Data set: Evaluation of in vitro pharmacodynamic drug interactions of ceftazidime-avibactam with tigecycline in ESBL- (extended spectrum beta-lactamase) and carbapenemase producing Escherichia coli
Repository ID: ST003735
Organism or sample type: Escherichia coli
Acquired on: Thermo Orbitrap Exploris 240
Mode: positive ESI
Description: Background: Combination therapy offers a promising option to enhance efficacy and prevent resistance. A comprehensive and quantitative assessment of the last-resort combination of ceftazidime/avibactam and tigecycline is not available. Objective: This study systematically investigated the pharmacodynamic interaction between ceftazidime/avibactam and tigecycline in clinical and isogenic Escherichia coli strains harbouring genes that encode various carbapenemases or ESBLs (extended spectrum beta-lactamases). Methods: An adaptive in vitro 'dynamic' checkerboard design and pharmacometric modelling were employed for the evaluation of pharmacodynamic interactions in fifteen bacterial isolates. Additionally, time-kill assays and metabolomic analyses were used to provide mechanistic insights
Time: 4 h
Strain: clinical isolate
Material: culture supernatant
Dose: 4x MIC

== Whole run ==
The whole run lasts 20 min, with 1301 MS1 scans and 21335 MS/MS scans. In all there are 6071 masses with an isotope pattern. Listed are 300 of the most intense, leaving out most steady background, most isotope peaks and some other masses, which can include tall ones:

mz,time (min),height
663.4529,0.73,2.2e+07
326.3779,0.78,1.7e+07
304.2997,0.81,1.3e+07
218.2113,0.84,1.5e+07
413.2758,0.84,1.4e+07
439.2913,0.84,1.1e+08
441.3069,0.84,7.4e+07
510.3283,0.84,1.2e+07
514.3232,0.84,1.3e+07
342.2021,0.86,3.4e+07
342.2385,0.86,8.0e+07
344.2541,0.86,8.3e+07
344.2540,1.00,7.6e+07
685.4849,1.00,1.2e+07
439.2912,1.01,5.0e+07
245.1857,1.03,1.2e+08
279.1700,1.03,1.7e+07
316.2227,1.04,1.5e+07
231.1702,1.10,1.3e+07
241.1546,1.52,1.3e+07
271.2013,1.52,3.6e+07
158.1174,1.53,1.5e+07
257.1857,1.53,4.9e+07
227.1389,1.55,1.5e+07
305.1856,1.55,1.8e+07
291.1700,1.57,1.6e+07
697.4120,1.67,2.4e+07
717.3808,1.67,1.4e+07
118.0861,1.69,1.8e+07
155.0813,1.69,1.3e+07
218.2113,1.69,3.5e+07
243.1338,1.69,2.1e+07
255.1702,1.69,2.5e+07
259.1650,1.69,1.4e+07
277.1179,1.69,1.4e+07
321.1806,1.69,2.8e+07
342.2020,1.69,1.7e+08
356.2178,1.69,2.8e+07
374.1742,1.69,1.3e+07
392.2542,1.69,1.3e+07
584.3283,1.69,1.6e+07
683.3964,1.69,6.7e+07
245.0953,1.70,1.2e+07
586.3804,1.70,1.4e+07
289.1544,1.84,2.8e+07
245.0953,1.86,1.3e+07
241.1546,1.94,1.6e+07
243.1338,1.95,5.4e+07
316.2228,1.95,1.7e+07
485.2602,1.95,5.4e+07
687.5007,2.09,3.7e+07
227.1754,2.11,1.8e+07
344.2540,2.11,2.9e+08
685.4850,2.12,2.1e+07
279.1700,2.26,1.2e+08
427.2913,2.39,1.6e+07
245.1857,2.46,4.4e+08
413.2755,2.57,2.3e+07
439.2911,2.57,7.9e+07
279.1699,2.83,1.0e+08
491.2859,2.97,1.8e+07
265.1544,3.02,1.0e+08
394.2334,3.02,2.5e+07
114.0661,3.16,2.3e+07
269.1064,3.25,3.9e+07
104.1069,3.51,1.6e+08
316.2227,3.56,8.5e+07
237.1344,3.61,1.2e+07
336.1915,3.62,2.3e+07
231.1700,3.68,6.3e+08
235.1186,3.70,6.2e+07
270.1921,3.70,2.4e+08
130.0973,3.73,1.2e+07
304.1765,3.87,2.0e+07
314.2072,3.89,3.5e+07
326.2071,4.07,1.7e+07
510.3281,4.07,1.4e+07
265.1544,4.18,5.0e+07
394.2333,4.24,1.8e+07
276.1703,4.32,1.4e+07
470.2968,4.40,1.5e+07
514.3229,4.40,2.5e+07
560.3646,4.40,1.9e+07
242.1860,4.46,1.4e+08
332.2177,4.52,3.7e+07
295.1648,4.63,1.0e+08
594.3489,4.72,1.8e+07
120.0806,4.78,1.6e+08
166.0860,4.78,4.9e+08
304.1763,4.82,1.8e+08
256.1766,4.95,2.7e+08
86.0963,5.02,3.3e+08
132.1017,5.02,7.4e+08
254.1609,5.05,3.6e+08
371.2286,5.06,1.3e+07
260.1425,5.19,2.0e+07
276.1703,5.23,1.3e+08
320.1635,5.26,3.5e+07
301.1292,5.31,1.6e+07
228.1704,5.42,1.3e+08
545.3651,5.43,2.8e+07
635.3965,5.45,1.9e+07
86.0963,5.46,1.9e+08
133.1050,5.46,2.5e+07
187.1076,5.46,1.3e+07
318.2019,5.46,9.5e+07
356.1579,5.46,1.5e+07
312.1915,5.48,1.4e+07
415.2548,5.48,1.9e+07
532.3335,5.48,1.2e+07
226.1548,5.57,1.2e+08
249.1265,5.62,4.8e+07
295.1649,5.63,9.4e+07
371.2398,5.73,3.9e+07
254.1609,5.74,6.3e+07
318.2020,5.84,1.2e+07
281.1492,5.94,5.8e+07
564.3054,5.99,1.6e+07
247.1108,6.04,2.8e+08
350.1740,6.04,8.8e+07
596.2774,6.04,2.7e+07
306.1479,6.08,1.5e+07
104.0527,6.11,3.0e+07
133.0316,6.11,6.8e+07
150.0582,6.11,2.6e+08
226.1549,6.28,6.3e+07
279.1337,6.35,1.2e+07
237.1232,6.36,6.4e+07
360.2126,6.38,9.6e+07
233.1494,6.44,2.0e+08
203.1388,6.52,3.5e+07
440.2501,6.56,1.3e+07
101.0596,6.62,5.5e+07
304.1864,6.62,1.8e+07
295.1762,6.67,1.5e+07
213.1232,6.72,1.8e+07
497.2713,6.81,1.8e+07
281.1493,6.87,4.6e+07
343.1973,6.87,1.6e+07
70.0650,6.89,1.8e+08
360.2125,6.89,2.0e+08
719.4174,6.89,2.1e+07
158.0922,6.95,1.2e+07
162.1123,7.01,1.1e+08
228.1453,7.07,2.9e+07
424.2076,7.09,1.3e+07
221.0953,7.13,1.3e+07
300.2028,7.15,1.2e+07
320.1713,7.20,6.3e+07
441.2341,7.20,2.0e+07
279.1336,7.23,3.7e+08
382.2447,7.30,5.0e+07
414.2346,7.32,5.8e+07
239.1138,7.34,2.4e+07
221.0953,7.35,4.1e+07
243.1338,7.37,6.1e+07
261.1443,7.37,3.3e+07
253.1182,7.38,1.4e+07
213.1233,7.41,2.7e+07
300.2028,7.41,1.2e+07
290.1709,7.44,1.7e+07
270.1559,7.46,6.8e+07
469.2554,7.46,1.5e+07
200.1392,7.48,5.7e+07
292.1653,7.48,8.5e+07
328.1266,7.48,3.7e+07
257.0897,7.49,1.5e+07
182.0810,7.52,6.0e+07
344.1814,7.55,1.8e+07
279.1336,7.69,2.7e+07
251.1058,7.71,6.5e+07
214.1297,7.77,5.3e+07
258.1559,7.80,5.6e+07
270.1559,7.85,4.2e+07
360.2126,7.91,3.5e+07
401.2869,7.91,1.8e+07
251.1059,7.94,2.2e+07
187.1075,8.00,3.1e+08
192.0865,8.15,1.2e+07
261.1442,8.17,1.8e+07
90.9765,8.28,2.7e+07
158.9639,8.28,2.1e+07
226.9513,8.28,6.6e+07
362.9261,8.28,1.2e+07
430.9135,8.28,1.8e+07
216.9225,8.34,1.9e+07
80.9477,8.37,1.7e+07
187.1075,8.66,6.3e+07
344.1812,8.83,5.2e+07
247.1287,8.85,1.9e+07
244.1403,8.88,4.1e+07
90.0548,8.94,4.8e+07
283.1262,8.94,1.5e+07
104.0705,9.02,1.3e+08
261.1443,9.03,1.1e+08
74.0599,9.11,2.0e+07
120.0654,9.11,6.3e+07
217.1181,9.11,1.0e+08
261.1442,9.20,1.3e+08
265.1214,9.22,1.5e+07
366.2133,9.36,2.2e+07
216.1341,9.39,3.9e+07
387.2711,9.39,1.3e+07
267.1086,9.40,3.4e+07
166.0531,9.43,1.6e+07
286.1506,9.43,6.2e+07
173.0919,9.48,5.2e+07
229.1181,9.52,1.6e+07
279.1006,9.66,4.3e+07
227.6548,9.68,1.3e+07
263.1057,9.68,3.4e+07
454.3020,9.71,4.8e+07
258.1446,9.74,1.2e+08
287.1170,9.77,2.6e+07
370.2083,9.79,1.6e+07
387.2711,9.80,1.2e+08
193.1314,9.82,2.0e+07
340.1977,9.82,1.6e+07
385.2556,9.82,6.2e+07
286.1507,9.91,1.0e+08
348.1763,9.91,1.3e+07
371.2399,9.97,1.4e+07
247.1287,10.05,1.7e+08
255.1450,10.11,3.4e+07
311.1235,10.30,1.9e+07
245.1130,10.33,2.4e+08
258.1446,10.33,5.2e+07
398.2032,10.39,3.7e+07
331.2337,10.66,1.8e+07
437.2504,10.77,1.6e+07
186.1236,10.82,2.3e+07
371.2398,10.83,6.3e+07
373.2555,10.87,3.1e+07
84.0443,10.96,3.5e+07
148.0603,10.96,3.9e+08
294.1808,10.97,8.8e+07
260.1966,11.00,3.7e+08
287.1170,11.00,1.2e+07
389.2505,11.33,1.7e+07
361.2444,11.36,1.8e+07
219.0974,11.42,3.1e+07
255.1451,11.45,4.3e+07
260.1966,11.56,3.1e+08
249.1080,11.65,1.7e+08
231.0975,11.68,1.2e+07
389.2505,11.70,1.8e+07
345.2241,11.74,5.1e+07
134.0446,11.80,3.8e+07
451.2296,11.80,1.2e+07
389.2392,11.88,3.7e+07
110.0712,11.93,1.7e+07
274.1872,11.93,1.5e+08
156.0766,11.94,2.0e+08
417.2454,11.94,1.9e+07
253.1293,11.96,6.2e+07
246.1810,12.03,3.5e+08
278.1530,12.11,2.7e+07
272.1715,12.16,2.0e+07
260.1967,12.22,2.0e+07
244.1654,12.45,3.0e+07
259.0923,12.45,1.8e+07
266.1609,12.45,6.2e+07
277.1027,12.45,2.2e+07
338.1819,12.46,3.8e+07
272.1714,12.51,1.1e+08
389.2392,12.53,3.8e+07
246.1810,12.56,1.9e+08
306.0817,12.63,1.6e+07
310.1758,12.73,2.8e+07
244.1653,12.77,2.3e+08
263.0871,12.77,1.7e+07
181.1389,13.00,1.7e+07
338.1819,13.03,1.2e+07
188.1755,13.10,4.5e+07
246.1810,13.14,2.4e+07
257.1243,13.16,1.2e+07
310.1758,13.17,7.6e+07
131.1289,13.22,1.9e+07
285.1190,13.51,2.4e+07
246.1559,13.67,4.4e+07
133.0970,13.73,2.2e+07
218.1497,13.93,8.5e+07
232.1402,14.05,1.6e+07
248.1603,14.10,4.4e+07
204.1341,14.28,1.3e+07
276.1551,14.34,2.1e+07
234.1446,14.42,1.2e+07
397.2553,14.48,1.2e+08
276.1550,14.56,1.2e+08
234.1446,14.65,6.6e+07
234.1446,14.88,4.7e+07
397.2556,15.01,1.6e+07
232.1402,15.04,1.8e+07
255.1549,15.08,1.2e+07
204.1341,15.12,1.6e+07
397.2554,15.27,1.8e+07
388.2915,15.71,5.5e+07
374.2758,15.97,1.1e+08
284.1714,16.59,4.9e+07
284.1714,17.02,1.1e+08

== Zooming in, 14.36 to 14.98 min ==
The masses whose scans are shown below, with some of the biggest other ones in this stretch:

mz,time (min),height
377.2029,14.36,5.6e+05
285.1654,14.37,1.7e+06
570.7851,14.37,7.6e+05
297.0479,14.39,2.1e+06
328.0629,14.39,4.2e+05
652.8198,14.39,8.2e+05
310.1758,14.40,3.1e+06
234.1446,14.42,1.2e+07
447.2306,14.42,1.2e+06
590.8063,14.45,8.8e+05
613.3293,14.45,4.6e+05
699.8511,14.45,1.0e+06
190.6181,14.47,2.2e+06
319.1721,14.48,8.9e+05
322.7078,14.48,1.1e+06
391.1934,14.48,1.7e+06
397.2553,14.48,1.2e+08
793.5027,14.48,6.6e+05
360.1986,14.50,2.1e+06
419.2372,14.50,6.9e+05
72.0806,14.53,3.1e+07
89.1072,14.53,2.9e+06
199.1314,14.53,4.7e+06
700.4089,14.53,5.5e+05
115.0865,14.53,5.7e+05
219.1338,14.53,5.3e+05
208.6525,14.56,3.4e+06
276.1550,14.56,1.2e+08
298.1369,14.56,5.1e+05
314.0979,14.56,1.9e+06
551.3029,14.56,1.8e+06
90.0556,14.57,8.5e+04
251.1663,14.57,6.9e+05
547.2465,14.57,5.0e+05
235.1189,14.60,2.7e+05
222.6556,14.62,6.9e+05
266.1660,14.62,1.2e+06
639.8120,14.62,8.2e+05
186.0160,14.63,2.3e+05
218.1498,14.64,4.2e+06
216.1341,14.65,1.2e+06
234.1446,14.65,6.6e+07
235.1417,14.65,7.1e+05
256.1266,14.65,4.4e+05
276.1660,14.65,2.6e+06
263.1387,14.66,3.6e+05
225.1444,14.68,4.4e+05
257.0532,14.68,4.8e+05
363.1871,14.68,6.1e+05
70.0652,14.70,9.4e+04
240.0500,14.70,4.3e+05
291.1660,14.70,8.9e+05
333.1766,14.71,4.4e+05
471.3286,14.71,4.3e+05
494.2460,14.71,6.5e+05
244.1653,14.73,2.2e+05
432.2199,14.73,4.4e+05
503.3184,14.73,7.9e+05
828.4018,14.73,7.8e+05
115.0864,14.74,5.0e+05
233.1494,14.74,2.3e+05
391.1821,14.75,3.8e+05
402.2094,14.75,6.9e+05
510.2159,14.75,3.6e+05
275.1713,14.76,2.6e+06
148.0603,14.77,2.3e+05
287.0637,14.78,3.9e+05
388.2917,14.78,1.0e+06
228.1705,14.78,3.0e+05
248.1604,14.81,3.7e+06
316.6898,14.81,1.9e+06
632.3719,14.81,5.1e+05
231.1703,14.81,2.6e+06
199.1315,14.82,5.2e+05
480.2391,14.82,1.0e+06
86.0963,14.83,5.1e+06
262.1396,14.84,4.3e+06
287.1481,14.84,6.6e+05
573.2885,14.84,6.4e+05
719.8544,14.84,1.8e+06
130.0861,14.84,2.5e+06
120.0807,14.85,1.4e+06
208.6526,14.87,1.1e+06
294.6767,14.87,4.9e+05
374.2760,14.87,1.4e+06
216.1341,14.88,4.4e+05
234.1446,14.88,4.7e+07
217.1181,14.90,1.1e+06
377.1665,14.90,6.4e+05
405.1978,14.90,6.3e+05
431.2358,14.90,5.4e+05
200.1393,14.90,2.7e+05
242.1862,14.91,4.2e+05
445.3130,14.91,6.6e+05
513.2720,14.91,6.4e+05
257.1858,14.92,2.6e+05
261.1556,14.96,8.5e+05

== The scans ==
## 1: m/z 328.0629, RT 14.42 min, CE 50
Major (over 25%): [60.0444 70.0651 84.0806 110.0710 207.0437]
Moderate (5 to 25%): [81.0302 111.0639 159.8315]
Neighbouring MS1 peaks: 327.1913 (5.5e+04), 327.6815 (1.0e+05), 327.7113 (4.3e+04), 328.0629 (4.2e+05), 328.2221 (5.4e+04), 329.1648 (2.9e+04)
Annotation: Ion C9H18N3O6S2+, likely [M+H]+ of C9H17N3O6S2; structure open. This scan alone may not settle the call. Estimated probability 0.93.
Annotated peaks:
207.0437: C6H11N2O4S+
110.0710: C5H8N3+
84.0806: C5H10N+
70.0651: C4H8N+
60.0444: C2H6NO+
Candidates for C9H17N3O6S2 [M+H]+, with the chance of each:
NC(CSSCC(NC(=O)C(N)CO)C(=O)O)C(=O)O (in silico) (15%)
NC(CSSC(C(=O)C(N)CO)C(N)C(=O)O)C(=O)O (3%)
NC(CSSCC(N)C(=O)NC(CO)C(=O)O)C(=O)O (in silico) (3%)
other (79%)

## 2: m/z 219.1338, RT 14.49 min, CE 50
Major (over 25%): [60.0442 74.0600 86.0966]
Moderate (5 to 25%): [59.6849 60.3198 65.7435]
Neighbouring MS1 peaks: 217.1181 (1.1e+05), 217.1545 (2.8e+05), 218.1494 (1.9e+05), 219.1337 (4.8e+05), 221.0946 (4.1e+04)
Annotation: Tentatively Serylleucine, CC(C)CC(NC(=O)C(N)CO)C(=O)O or a related isomer (C9H18N2O4, [M+H]+). Estimated probability 0.52.
Annotated peaks:
86.0966: C5H12N+
74.0600: C3H8NO+
60.0442: C2H6NO+

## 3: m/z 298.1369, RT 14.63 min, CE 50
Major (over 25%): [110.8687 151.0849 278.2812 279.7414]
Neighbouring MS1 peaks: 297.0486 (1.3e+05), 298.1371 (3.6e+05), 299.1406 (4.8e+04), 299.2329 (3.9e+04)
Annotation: Ion formula probably C11H21N3NaO5+. This scan alone may not settle the call. Some main peaks are unassigned, so the spectrum may be mixed.

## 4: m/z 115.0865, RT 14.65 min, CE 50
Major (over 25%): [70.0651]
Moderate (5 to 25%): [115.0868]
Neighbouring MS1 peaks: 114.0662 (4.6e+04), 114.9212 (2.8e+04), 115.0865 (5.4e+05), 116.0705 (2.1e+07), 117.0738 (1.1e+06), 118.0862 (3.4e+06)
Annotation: Composition C5H11N2O+; not identified further. Estimated probability 1.00.
Annotated peaks:
115.0868: precursor
70.0651: C4H8N+
Candidates, with the chance of each:
3-aminopiperidin-2-one, NC1CCCNC1=O as [M+H]+ (27%)
Ornithine, NCCCC(N)C(=O)O as [M+H-H2O]+ (27%)
prolinamide, NC(=O)C1CCCN1 as [M+H]+ (7%)
other (39%)

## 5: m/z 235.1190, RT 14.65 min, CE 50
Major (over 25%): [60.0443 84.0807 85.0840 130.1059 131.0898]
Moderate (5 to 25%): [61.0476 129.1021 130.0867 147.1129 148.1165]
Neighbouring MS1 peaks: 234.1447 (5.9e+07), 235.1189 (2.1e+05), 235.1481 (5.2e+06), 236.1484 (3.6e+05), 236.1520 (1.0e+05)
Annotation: Composition C11H15N4O2+; not identified further. This scan alone may not settle the call. Some main peaks are unassigned, so the spectrum may be mixed. The spectrum may be mixed.

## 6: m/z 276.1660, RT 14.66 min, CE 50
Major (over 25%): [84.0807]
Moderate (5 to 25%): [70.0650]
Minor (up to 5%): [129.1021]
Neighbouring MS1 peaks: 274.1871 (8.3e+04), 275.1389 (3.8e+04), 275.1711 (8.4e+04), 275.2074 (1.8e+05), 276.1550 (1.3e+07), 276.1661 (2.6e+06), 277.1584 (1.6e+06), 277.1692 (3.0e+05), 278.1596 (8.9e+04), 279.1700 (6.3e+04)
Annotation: By mass alone: 70.0650 C4H8N+. The spectrum may be mixed.

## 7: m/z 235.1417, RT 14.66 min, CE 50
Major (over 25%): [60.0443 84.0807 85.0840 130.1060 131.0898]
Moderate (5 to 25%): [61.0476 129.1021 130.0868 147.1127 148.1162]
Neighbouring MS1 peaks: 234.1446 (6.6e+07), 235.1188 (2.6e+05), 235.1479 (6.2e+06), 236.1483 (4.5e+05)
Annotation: By mass alone: 147.1127 C6H15N2O2+, 129.1021 C6H13N2O+, 84.0807 C5H10N+, 60.0443 C2H6NO+. Commonly read as 84.0807 (lysine or pipecolate immonium), though other structures fit. The spectrum may be mixed.

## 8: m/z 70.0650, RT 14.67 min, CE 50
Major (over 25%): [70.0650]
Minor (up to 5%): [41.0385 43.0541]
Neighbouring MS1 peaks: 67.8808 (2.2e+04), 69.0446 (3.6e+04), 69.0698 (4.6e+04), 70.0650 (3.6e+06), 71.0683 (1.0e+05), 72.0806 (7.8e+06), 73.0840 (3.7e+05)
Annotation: Composition C4H8N+; not identified further. Possibly formed in the source. Estimated probability 0.98.
Annotated peaks:
70.0650: precursor
43.0541: C3H7+
41.0385: C3H5+

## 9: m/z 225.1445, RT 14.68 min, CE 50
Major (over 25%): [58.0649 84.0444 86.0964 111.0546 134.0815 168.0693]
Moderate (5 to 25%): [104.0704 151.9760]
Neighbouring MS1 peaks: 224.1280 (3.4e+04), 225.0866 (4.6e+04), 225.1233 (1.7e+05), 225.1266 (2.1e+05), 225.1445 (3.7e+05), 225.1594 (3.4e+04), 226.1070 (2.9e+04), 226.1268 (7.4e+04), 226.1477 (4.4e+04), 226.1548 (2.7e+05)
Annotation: Precursor loses C3H9NO2 to 134.0815. By mass alone: 134.0815 C5H12NO3+, 104.0704 C4H10NO2+, 86.0964 C5H12N+, 58.0649 C3H8N+. Commonly read as 86.0964 (leucine or isoleucine immonium), though other structures fit. The spectrum may be mixed.

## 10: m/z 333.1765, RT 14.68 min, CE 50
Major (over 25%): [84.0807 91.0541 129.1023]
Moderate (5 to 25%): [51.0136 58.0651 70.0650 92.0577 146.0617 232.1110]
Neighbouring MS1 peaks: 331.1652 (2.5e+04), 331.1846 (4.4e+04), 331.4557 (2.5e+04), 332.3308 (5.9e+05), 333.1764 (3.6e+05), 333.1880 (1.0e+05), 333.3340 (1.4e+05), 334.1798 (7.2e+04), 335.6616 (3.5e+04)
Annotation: Ion C13H25N4O6+, likely [M+H]+ of C13H24N4O6; structure open. Estimated probability 0.83.
Annotated peaks:
129.1023: C6H13N2O+
91.0541: C7H7+
84.0807: C5H10N+
70.0650: C4H8N+
58.0651: C3H8N+

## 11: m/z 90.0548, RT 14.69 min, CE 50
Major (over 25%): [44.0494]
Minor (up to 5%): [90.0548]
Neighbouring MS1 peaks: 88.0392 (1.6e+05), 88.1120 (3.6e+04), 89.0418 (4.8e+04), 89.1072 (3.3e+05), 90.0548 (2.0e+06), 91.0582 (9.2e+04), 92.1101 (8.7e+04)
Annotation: [M+H]+ of C3H7NO2; best candidate, uncertain: Alanine, CC(N)C(=O)O. Estimated probability 0.61. Class: Carboxylic acids and derivatives. This scan alone may not settle the call.
Annotated peaks:
90.0548: precursor
44.0494: C2H6N+
Candidates for C3H7NO2 [M+H]+, with the chance of each:
Alanine, CC(N)C(=O)O (61%)
Sarcosine, CNCC(=O)O (5%)
other (34%)

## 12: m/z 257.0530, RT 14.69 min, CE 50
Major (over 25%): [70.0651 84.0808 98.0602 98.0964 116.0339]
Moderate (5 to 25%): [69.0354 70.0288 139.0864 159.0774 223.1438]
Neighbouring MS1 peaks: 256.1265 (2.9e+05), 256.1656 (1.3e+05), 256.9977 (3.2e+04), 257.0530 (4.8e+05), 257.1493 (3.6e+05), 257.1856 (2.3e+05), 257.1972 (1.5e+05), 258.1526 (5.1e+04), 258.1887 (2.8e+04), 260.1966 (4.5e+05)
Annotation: Precursor loses C2H8NO4P to 116.0339. By mass alone: 116.0339 C4H6NO3+, 98.0602 C5H8NO+, 70.0651 C4H8N+, 70.0288 C3H4NO+. Commonly read as 70.0651 (proline immonium), though other structures fit. Ranked ion formulas (unconfirmed): C6H14N2O7P+ 0.15. The spectrum may be mixed.

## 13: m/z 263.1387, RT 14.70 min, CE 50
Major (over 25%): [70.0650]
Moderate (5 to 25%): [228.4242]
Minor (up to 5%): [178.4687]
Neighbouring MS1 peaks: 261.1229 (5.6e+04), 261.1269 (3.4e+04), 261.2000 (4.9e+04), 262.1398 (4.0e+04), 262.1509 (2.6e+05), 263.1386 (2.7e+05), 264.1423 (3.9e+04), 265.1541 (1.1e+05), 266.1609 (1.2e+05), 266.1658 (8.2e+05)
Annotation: Ion C14H19N2O3+, likely [M+H]+ of C14H18N2O3; structure open. This scan alone may not settle the call. Estimated probability 0.91.
Annotated peaks:
70.0650: C4H8N+
Candidates for C14H18N2O3 [M+H]+, with the chance of each:
Prolylyphenylalanine, O=C(O)C(Cc1ccccc1)NC(=O)C1CCCN1 (29%)
other (71%)

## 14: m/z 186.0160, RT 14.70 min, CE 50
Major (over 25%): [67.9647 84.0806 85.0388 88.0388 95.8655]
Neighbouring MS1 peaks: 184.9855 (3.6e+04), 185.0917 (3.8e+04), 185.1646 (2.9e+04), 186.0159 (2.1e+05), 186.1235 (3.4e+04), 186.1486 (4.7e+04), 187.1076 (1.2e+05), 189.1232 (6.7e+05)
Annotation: Ion C3H9NO6P+, likely [M+H]+ of C3H8NO6P; structure open. Some main peaks are unassigned, so the spectrum may be mixed.

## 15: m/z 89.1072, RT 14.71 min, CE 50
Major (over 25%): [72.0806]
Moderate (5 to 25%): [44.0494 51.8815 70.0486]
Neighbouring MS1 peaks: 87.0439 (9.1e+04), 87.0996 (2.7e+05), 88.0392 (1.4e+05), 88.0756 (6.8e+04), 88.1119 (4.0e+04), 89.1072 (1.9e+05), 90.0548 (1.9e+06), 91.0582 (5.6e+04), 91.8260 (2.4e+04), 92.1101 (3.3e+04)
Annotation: Ion C4H13N2+, likely [M+H]+ of C4H12N2; structure open. Estimated probability 0.92. Class: Organonitrogen compounds.
Annotated peaks:
72.0806: C4H10N+
44.0494: C2H6N+
Candidates for C4H12N2 [M+H]+, with the chance of each:
Putrescine, NCCCCN (37%)
N-Ethylethylenediamine, CCNCCN (4%)
1,1-Dimethylethylenediamine, CN(C)CCN (4%)
other (55%)

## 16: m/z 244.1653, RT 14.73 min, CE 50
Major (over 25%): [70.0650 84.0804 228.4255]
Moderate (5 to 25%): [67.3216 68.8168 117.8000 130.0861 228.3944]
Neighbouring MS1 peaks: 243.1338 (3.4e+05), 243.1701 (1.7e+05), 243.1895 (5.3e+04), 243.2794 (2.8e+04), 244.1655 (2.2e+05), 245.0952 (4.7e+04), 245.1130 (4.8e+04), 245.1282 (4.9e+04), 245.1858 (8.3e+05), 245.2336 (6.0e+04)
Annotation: Ion C11H22N3O3+, likely [M+H]+ of C11H21N3O3; structure open. Estimated probability 0.99.
Annotated peaks:
130.0861: C6H12NO2+
84.0804: C5H10N+
70.0650: C4H8N+
Candidates for C11H21N3O3 [M+H]+, with the chance of each:
prolyllysine, NCCCCC(NC(=O)C1CCCN1)C(=O)O (15%)
N6-Prolyl-Lysine, NC(CCCCNC(=O)C1CCCN1)C(=O)O (5%)
other (80%)

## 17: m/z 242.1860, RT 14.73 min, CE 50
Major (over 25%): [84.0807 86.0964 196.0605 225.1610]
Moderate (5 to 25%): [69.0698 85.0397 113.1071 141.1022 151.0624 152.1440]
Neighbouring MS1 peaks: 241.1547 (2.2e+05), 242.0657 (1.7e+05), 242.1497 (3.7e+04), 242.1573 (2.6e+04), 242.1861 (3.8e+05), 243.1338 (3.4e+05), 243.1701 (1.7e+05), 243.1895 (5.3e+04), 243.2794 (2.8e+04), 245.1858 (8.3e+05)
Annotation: Ion C12H24N3O2+, likely [M+H]+ of C12H23N3O2; structure open.

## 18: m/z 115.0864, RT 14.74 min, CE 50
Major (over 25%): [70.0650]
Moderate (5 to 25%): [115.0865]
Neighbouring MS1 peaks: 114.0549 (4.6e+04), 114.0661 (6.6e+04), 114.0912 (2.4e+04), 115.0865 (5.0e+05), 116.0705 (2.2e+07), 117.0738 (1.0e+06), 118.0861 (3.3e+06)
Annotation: Composition C5H11N2O+; not identified further. Estimated probability 1.00. Class: Carboxylic acids and derivatives.
Annotated peaks:
115.0865: precursor
70.0650: C4H8N+

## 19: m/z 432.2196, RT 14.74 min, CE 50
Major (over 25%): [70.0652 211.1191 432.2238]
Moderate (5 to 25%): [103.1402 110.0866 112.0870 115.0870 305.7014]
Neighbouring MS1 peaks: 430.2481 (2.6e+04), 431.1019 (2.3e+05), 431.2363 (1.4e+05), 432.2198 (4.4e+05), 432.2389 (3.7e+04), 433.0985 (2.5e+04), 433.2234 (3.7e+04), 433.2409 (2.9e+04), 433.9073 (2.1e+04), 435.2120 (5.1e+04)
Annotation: Ion formula probably C16H30N7O7+. Estimated probability 0.68.
Annotated peaks:
432.2238: precursor
211.1191: C9H15N4O2+
115.0870: C5H11N2O+
112.0870: C5H10N3+
70.0652: C4H8N+

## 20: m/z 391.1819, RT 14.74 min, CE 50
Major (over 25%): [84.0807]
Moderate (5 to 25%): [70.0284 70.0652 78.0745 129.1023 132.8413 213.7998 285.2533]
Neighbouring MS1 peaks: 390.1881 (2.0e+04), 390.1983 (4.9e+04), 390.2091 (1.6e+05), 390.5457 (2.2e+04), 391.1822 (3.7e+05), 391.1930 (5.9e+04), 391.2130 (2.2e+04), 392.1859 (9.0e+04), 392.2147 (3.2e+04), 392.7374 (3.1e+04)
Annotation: Ion C15H27N4O8+, likely [M+H]+ of C15H26N4O8; structure open. Estimated probability 0.96.
Annotated peaks:
129.1023: C6H13N2O+
84.0807: C5H10N+
70.0652: C4H8N+
70.0284: C3H4NO+
Candidates for C15H26N4O8 [M+H]+, with the chance of each:
Lys-Asp-Glu, NCCCCC(N)C(=O)NC(CC(=O)O)C(=O)NC(CCC(=O)O)C(=O)O (14%)
Lys-Glu-Asp, NCCCCC(N)C(=O)NC(CCC(=O)O)C(=O)NC(CC(=O)O)C(=O)O (6%)
other (80%)

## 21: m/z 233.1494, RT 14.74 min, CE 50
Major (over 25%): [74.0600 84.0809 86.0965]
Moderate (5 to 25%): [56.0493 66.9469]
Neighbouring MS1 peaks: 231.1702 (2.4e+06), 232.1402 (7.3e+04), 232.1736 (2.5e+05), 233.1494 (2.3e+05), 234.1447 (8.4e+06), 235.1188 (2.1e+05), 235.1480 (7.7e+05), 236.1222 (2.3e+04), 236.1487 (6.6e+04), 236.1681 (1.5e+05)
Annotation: By mass alone: 86.0965 C5H12N+, 84.0809 C5H10N+, 74.0600 C3H8NO+, 56.0493 C3H6N+. Commonly read as 86.0965 (leucine or isoleucine immonium), 84.0809 (lysine or pipecolate immonium), though other structures fit.

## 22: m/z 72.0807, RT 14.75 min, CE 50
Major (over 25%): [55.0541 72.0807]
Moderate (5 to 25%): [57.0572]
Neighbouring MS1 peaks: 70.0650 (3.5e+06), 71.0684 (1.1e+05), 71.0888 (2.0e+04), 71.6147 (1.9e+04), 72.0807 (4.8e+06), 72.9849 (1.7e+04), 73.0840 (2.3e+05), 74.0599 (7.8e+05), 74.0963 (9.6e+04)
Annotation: Elutes with scan 15, and together they fit one molecule, C4H12N2, as [M+H]+ there and [M+H-NH3]+ here. That would make the ion C4H10N+.
Annotated peaks:
72.0807: precursor
55.0541: C4H7+

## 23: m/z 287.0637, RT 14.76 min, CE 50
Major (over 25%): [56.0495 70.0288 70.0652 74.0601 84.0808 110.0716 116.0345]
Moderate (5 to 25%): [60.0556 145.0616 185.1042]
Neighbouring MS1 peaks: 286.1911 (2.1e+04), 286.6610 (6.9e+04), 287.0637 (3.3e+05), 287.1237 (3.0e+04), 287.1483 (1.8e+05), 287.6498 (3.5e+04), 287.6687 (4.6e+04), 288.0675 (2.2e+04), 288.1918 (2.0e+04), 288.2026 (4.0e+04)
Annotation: Ion C7H16N2O8P+, likely [M+H]+ of C7H15N2O8P; structure open. Estimated probability 0.79. Class: Carboxylic acids and derivatives. This scan alone may not settle the call.
Annotated peaks:
145.0616: C5H9N2O3+
116.0345: C4H6NO3+
84.0808: C5H10N+
74.0601: C3H8NO+
70.0652: C4H8N+
70.0288: C3H4NO+
56.0495: C3H6N+
Candidates for C7H15N2O8P [M+H]+, with the chance of each:
CC(O)C(N)C(=O)NC(COP(=O)(O)O)C(=O)O (in silico) (12%)
other (88%)

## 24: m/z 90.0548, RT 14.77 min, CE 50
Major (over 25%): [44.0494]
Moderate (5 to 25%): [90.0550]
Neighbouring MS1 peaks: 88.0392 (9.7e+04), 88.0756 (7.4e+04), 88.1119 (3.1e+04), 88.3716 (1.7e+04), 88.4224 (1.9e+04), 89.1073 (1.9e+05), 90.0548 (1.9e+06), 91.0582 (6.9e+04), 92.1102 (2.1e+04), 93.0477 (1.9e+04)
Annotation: [M+H]+ of C3H7NO2; best candidate, uncertain: Alanine, CC(N)C(=O)O. Estimated probability 0.51.
Annotated peaks:
90.0550: precursor
44.0494: C2H6N+
Candidates for C3H7NO2 [M+H]+, with the chance of each:
Alanine, CC(N)C(=O)O (51%)
Sarcosine, CNCC(=O)O (13%)
other (36%)

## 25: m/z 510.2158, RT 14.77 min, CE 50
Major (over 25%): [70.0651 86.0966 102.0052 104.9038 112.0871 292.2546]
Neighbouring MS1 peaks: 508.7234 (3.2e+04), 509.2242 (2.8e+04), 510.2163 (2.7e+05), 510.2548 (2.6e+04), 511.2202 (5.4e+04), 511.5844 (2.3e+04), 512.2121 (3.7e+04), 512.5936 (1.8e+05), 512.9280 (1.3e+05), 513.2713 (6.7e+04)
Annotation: Ion C18H36N7O6S2+, likely [M+H]+ of C18H35N7O6S2; structure open. This scan alone may not settle the call. Estimated probability 0.86.
Annotated peaks:
112.0871: C5H10N3+
86.0966: C5H12N+
70.0651: C4H8N+
Candidates for C18H35N7O6S2 [M+H]+, with the chance of each:
CC(C)CC(N)C(=O)NC(CCCNC(=N)N)C(=O)NC(CSSCC(N)C(=O)O)C(=O)O (in silico) (11%)
CCC(C)C(N)C(=O)NC(CCCNC(=N)N)C(=O)NC(CSSCC(N)C(=O)O)C(=O)O (in silico) (6%)
other (83%)

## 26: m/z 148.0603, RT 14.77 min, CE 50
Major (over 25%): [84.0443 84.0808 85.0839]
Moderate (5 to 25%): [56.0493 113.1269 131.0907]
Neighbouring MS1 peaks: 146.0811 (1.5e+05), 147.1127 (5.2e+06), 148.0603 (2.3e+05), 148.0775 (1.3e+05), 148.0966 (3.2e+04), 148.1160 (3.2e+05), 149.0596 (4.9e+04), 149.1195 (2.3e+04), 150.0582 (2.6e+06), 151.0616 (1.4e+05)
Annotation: Composition C5H10NO4+; not identified further. Possibly formed in the source. Some main peaks are unassigned, so the spectrum may be mixed. The spectrum may be mixed.

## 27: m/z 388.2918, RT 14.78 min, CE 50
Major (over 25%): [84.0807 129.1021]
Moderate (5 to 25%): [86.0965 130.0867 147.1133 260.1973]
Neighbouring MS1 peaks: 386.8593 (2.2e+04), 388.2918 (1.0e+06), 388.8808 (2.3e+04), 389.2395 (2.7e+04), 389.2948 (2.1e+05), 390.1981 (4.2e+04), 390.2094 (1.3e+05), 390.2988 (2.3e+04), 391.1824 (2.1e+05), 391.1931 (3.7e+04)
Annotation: Ion C18H38N5O4+, likely [M+H]+ of C18H37N5O4; structure open. Estimated probability 0.99.
Annotated peaks:
260.1973: C12H26N3O3+
147.1133: C6H15N2O2+
130.0867: C6H12NO2+
129.1021: C6H13N2O+
86.0965: C5H12N+
84.0807: C5H10N+
Candidates for C18H37N5O4 [M+H]+, with the chance of each:
lysylleucyllysine, CC(C)CC(NC(=O)C(N)CCCCN)C(=O)NC(CCCCN)C(=O)O (13%)
leucyllysyllysine, CC(C)CC(N)C(=O)NC(CCCCN)C(=O)NC(CCCCN)C(=O)O (4%)
lysylisoleucyllysine, CCC(C)C(NC(=O)C(N)CCCCN)C(=O)NC(CCCCN)C(=O)O (4%)
other (79%)

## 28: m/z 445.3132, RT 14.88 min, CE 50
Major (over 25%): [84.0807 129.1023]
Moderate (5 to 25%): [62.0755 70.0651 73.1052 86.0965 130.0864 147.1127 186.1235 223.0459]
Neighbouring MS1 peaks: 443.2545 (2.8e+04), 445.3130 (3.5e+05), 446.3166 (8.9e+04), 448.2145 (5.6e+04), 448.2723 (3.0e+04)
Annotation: Ion C20H41N6O5+, likely [M+H]+ of C20H40N6O5; structure open. Estimated probability 0.98. Class: Polypeptides.
Annotated peaks:
223.0459: C8H7N4O4+
186.1235: C8H16N3O2+
147.1127: C6H15N2O2+
130.0864: C6H12NO2+
129.1023: C6H13N2O+
86.0965: C5H12N+
84.0807: C5H10N+
70.0651: C4H8N+
Candidates for C20H40N6O5 [M+H]+, with the chance of each:
CC(C)CC(NC(=O)CNC(=O)C(N)CCCCN)C(=O)NC(CCCCN)C(=O)O (in silico) (6%)
CC(C)CC(NC(=O)C(CCCCN)NC(=O)CN)C(=O)NC(CCCCN)C(=O)O (in silico) (5%)
other (89%)

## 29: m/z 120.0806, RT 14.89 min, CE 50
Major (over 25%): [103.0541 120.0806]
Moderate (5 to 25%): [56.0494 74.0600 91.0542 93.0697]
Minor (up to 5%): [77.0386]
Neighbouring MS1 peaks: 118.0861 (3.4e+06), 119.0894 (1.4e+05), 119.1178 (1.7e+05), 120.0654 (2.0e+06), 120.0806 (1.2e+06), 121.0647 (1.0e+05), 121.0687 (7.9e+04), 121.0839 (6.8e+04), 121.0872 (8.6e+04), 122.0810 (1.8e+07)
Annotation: Composition C8H10N+; not identified further. Possibly formed in the source. Estimated probability 1.00.
Annotated peaks:
120.0806: precursor
103.0541: C8H7+
93.0697: C7H9+
91.0542: C7H7+
77.0386: C6H5+
56.0494: C3H6N+

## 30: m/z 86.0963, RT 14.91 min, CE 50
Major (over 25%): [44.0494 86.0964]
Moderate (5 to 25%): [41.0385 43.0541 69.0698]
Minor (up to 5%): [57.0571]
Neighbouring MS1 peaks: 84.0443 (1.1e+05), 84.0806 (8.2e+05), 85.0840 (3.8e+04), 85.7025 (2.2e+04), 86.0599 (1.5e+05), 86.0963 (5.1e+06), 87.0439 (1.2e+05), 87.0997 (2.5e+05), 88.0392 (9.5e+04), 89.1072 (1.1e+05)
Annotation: Composition C5H12N+; not identified further. Possibly formed in the source. Estimated probability 1.00.
Annotated peaks:
86.0964: precursor
69.0698: C5H9+
44.0494: C2H6N+
43.0541: C3H7+
41.0385: C3H5+

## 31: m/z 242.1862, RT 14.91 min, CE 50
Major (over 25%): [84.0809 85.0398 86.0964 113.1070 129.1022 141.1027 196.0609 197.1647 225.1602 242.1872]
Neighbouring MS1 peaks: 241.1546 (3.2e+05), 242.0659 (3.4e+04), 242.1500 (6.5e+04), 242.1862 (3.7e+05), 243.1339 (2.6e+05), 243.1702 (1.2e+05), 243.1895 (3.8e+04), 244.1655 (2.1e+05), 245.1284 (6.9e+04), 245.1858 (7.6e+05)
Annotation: Ion C12H24N3O2+, likely [M+H]+ of C12H23N3O2; structure open. Estimated probability 0.88.
Annotated peaks:
242.1872: precursor
225.1602: C12H21N2O2+
197.1647: C11H21N2O+
141.1027: C7H13N2O+
129.1022: C6H13N2O+
113.1070: C6H13N2+
86.0964: C5H12N+
85.0398: C3H5N2O+
84.0809: C5H10N+
Candidates for C12H23N3O2 [M+H]+, with the chance of each:
3-(4-aminobutyl)-6-(2-methylpropyl)piperazine-2,5-dione, CC(C)CC1NC(=O)C(CCCCN)NC1=O (34%)
3-(4-aminobutyl)-6-[(2S)-butan-2-yl]piperazine-2,5-dione, CCC(C)C1NC(=O)C(CCCCN)NC1=O (in silico) (5%)
other (61%)

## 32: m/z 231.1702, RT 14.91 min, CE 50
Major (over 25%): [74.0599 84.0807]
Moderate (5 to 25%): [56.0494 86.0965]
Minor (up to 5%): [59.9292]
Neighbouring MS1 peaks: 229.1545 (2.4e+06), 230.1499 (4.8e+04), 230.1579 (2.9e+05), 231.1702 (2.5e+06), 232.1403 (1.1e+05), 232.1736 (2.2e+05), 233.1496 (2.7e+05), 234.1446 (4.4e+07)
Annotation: Composition C11H23N2O3+; not identified further. Estimated probability 0.97.
Annotated peaks:
86.0965: C5H12N+
84.0807: C5H10N+
74.0599: C3H8NO+
56.0494: C3H6N+

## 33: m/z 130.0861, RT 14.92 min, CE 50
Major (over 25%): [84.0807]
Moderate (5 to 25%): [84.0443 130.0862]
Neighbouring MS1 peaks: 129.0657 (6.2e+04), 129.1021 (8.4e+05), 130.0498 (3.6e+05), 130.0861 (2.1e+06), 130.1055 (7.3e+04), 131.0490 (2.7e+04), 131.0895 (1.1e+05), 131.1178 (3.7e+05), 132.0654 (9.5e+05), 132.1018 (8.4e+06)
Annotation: Composition C6H12NO2+; not identified further. Estimated probability 1.00. Class: Carboxylic acids and derivatives. Possibly formed in the source.
Annotated peaks:
130.0862: precursor
84.0807: C5H10N+
84.0443: C4H6NO+

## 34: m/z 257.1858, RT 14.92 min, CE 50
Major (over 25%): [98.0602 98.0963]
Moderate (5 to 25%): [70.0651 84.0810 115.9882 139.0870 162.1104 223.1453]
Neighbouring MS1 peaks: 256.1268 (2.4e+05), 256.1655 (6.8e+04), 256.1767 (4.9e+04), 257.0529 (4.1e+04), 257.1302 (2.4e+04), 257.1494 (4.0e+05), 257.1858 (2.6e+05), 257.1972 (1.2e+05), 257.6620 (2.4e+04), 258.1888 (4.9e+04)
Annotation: Composition C13H25N2O3+; not identified further. Estimated probability 0.97.
Annotated peaks:
139.0870: C7H11N2O+
98.0963: C6H12N+
98.0602: C5H8NO+
84.0810: C5H10N+
70.0651: C4H8N+

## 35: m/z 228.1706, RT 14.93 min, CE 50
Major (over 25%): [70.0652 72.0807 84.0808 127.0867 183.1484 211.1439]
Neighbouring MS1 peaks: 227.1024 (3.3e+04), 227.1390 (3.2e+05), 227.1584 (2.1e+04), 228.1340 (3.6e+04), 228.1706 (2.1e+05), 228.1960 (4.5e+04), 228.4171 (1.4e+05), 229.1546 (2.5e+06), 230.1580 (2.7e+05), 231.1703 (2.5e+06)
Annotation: Composition C11H22N3O2+; not identified further. Estimated probability 0.97.
Annotated peaks:
211.1439: C11H19N2O2+
183.1484: C10H19N2O+
127.0867: C6H11N2O+
84.0808: C5H10N+
72.0807: C4H10N+
70.0652: C4H8N+

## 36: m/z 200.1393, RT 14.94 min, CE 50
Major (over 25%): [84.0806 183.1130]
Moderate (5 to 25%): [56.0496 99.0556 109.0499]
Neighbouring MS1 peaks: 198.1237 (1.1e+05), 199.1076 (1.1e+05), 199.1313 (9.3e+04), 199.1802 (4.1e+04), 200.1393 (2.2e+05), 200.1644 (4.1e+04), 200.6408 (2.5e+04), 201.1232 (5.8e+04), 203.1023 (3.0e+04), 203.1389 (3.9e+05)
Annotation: Ion C9H18N3O2+, likely [M+H]+ of C9H17N3O2; structure open. Estimated probability 0.73.
Annotated peaks:
183.1130: C9H15N2O2+
99.0556: C4H7N2O+
84.0806: C5H10N+
56.0496: C3H6N+

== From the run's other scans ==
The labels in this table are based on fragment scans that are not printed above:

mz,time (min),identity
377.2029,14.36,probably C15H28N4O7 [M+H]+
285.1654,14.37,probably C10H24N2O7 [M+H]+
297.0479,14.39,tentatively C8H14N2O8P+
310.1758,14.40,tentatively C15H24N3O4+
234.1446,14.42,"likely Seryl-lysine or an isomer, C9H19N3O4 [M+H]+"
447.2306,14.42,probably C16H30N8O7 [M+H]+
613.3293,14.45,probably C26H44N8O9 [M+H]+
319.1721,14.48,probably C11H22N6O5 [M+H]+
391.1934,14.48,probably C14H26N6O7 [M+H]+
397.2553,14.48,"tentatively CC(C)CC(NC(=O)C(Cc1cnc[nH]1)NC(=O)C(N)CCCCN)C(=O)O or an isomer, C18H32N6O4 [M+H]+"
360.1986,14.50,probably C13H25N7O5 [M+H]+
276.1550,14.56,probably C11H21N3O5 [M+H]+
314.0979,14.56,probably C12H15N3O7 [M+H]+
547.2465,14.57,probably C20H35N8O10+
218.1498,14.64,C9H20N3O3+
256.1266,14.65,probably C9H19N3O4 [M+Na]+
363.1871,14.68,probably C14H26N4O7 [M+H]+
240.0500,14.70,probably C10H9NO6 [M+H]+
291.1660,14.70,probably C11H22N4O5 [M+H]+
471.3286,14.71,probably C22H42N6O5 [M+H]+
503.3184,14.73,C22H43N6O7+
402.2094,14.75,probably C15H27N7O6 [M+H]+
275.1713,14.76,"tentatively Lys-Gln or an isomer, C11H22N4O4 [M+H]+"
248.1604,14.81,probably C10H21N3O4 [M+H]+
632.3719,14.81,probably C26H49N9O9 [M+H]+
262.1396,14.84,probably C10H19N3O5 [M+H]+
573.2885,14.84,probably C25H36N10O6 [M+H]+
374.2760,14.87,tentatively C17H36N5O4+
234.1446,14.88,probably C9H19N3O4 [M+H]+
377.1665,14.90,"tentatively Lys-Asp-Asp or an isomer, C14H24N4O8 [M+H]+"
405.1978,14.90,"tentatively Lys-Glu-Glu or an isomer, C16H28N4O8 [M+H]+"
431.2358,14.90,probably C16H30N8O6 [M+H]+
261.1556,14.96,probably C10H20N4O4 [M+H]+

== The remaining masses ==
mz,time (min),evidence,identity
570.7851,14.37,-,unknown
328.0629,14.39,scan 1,probably C9H17N3O6S2 [M+H]+
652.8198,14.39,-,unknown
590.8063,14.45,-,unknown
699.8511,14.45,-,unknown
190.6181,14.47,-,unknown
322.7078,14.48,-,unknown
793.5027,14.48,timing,probably [2M+H]+ of the molecule that gives 397.2553 (C18H32N6O4)
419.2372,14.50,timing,probably [M+Na]+ of the molecule that gives 397.2553 (C18H32N6O4)
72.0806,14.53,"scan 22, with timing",probably [M+H-NH3]+ of the molecule that gives 89.1072 (C4H12N2)
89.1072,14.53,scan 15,probably C4H12N2 [M+H]+
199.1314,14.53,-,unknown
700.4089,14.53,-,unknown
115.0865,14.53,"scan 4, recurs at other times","C5H11N2O+ (perhaps background, or a peak's tail)"
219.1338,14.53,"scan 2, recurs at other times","tentatively Serylleucine or an isomer, C9H18N2O4 [M+H]+ (perhaps background, or a peak's tail)"
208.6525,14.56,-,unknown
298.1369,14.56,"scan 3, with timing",probably [M+Na]+ of the molecule that gives 276.1550 (C11H21N3O5)
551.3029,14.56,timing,probably [2M+H]+ of the molecule that gives 276.1550 (C11H21N3O5)
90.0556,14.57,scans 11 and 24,"tentatively Alanine, C3H7NO2 [M+H]+"
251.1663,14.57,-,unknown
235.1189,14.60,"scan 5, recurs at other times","probably C11H15N4O2+ (the spectrum may be mixed) (perhaps background, or a peak's tail)"
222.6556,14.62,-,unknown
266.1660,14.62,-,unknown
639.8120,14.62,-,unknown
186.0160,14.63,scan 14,probably C3H8NO6P [M+H]+ (the spectrum may be mixed)
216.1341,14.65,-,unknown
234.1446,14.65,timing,probably [M+H]+ of the molecule that gives 256.1266 (C9H19N3O4)
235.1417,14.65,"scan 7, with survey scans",probably an isotope peak of 234.1446
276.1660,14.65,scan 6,unknown
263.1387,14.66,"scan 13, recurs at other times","probably C14H18N2O3 [M+H]+ (perhaps background, or a peak's tail)"
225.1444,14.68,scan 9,unknown
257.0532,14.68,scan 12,unknown
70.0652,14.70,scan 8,C4H8N+
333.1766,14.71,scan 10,probably C13H24N4O6 [M+H]+
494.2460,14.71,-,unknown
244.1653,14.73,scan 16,probably C11H21N3O3 [M+H]+
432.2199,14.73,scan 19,tentatively C16H30N7O7+
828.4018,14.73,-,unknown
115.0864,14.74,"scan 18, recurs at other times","C5H11N2O+ (perhaps background, or a peak's tail)"
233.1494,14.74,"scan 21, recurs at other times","unknown (perhaps background, or a peak's tail)"
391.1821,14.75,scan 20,probably C15H26N4O8 [M+H]+
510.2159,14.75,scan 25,probably C18H35N7O6S2 [M+H]+
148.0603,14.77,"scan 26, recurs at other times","probably C5H10NO4+ (the spectrum may be mixed) (perhaps background, or a peak's tail)"
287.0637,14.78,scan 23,probably C7H15N2O8P [M+H]+
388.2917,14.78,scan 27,probably C18H37N5O4 [M+H]+
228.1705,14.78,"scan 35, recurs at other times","C11H22N3O2+ (perhaps background, or a peak's tail)"
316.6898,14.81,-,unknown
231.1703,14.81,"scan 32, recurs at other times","C11H23N2O3+ (perhaps background, or a peak's tail)"
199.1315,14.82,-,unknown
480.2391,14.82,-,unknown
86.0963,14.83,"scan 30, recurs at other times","C5H12N+ (perhaps background, or a peak's tail)"
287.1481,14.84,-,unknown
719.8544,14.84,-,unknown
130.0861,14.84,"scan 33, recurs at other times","C6H12NO2+ (perhaps background, or a peak's tail)"
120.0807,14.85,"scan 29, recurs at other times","C8H10N+ (perhaps background, or a peak's tail)"
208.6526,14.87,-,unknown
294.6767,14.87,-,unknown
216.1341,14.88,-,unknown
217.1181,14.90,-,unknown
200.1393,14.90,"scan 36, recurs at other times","probably C9H17N3O2 [M+H]+ (perhaps background, or a peak's tail)"
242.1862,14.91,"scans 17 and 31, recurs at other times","probably C12H23N3O2 [M+H]+ (perhaps background, or a peak's tail)"
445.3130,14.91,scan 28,probably C20H40N6O5 [M+H]+
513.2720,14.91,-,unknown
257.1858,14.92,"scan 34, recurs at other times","C13H25N2O3+ (perhaps background, or a peak's tail)"

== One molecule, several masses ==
- At 14.48 min, 3 masses probably come from one molecule, tentatively CC(C)CC(NC(=O)C(Cc1cnc[nH]1)NC(=O)C(N)CCCCN)C(=O)O or an isomer (C18H32N6O4): 397.2553 [M+H]+, 419.2372 [M+Na]+ and 793.5027 [2M+H]+.
- At 14.53 min, 2 masses probably come from one molecule, C4H12N2: 89.1072 [M+H]+ and 72.0806 [M+H-NH3]+.
- At 14.56 min, 3 masses probably come from one molecule, C11H21N3O5: 276.1550 [M+H]+, 298.1369 [M+Na]+ and 551.3029 [2M+H]+.
- At 14.65 min, 2 masses probably come from one molecule, C9H19N3O4: 256.1266 [M+Na]+ and 234.1446 [M+H]+.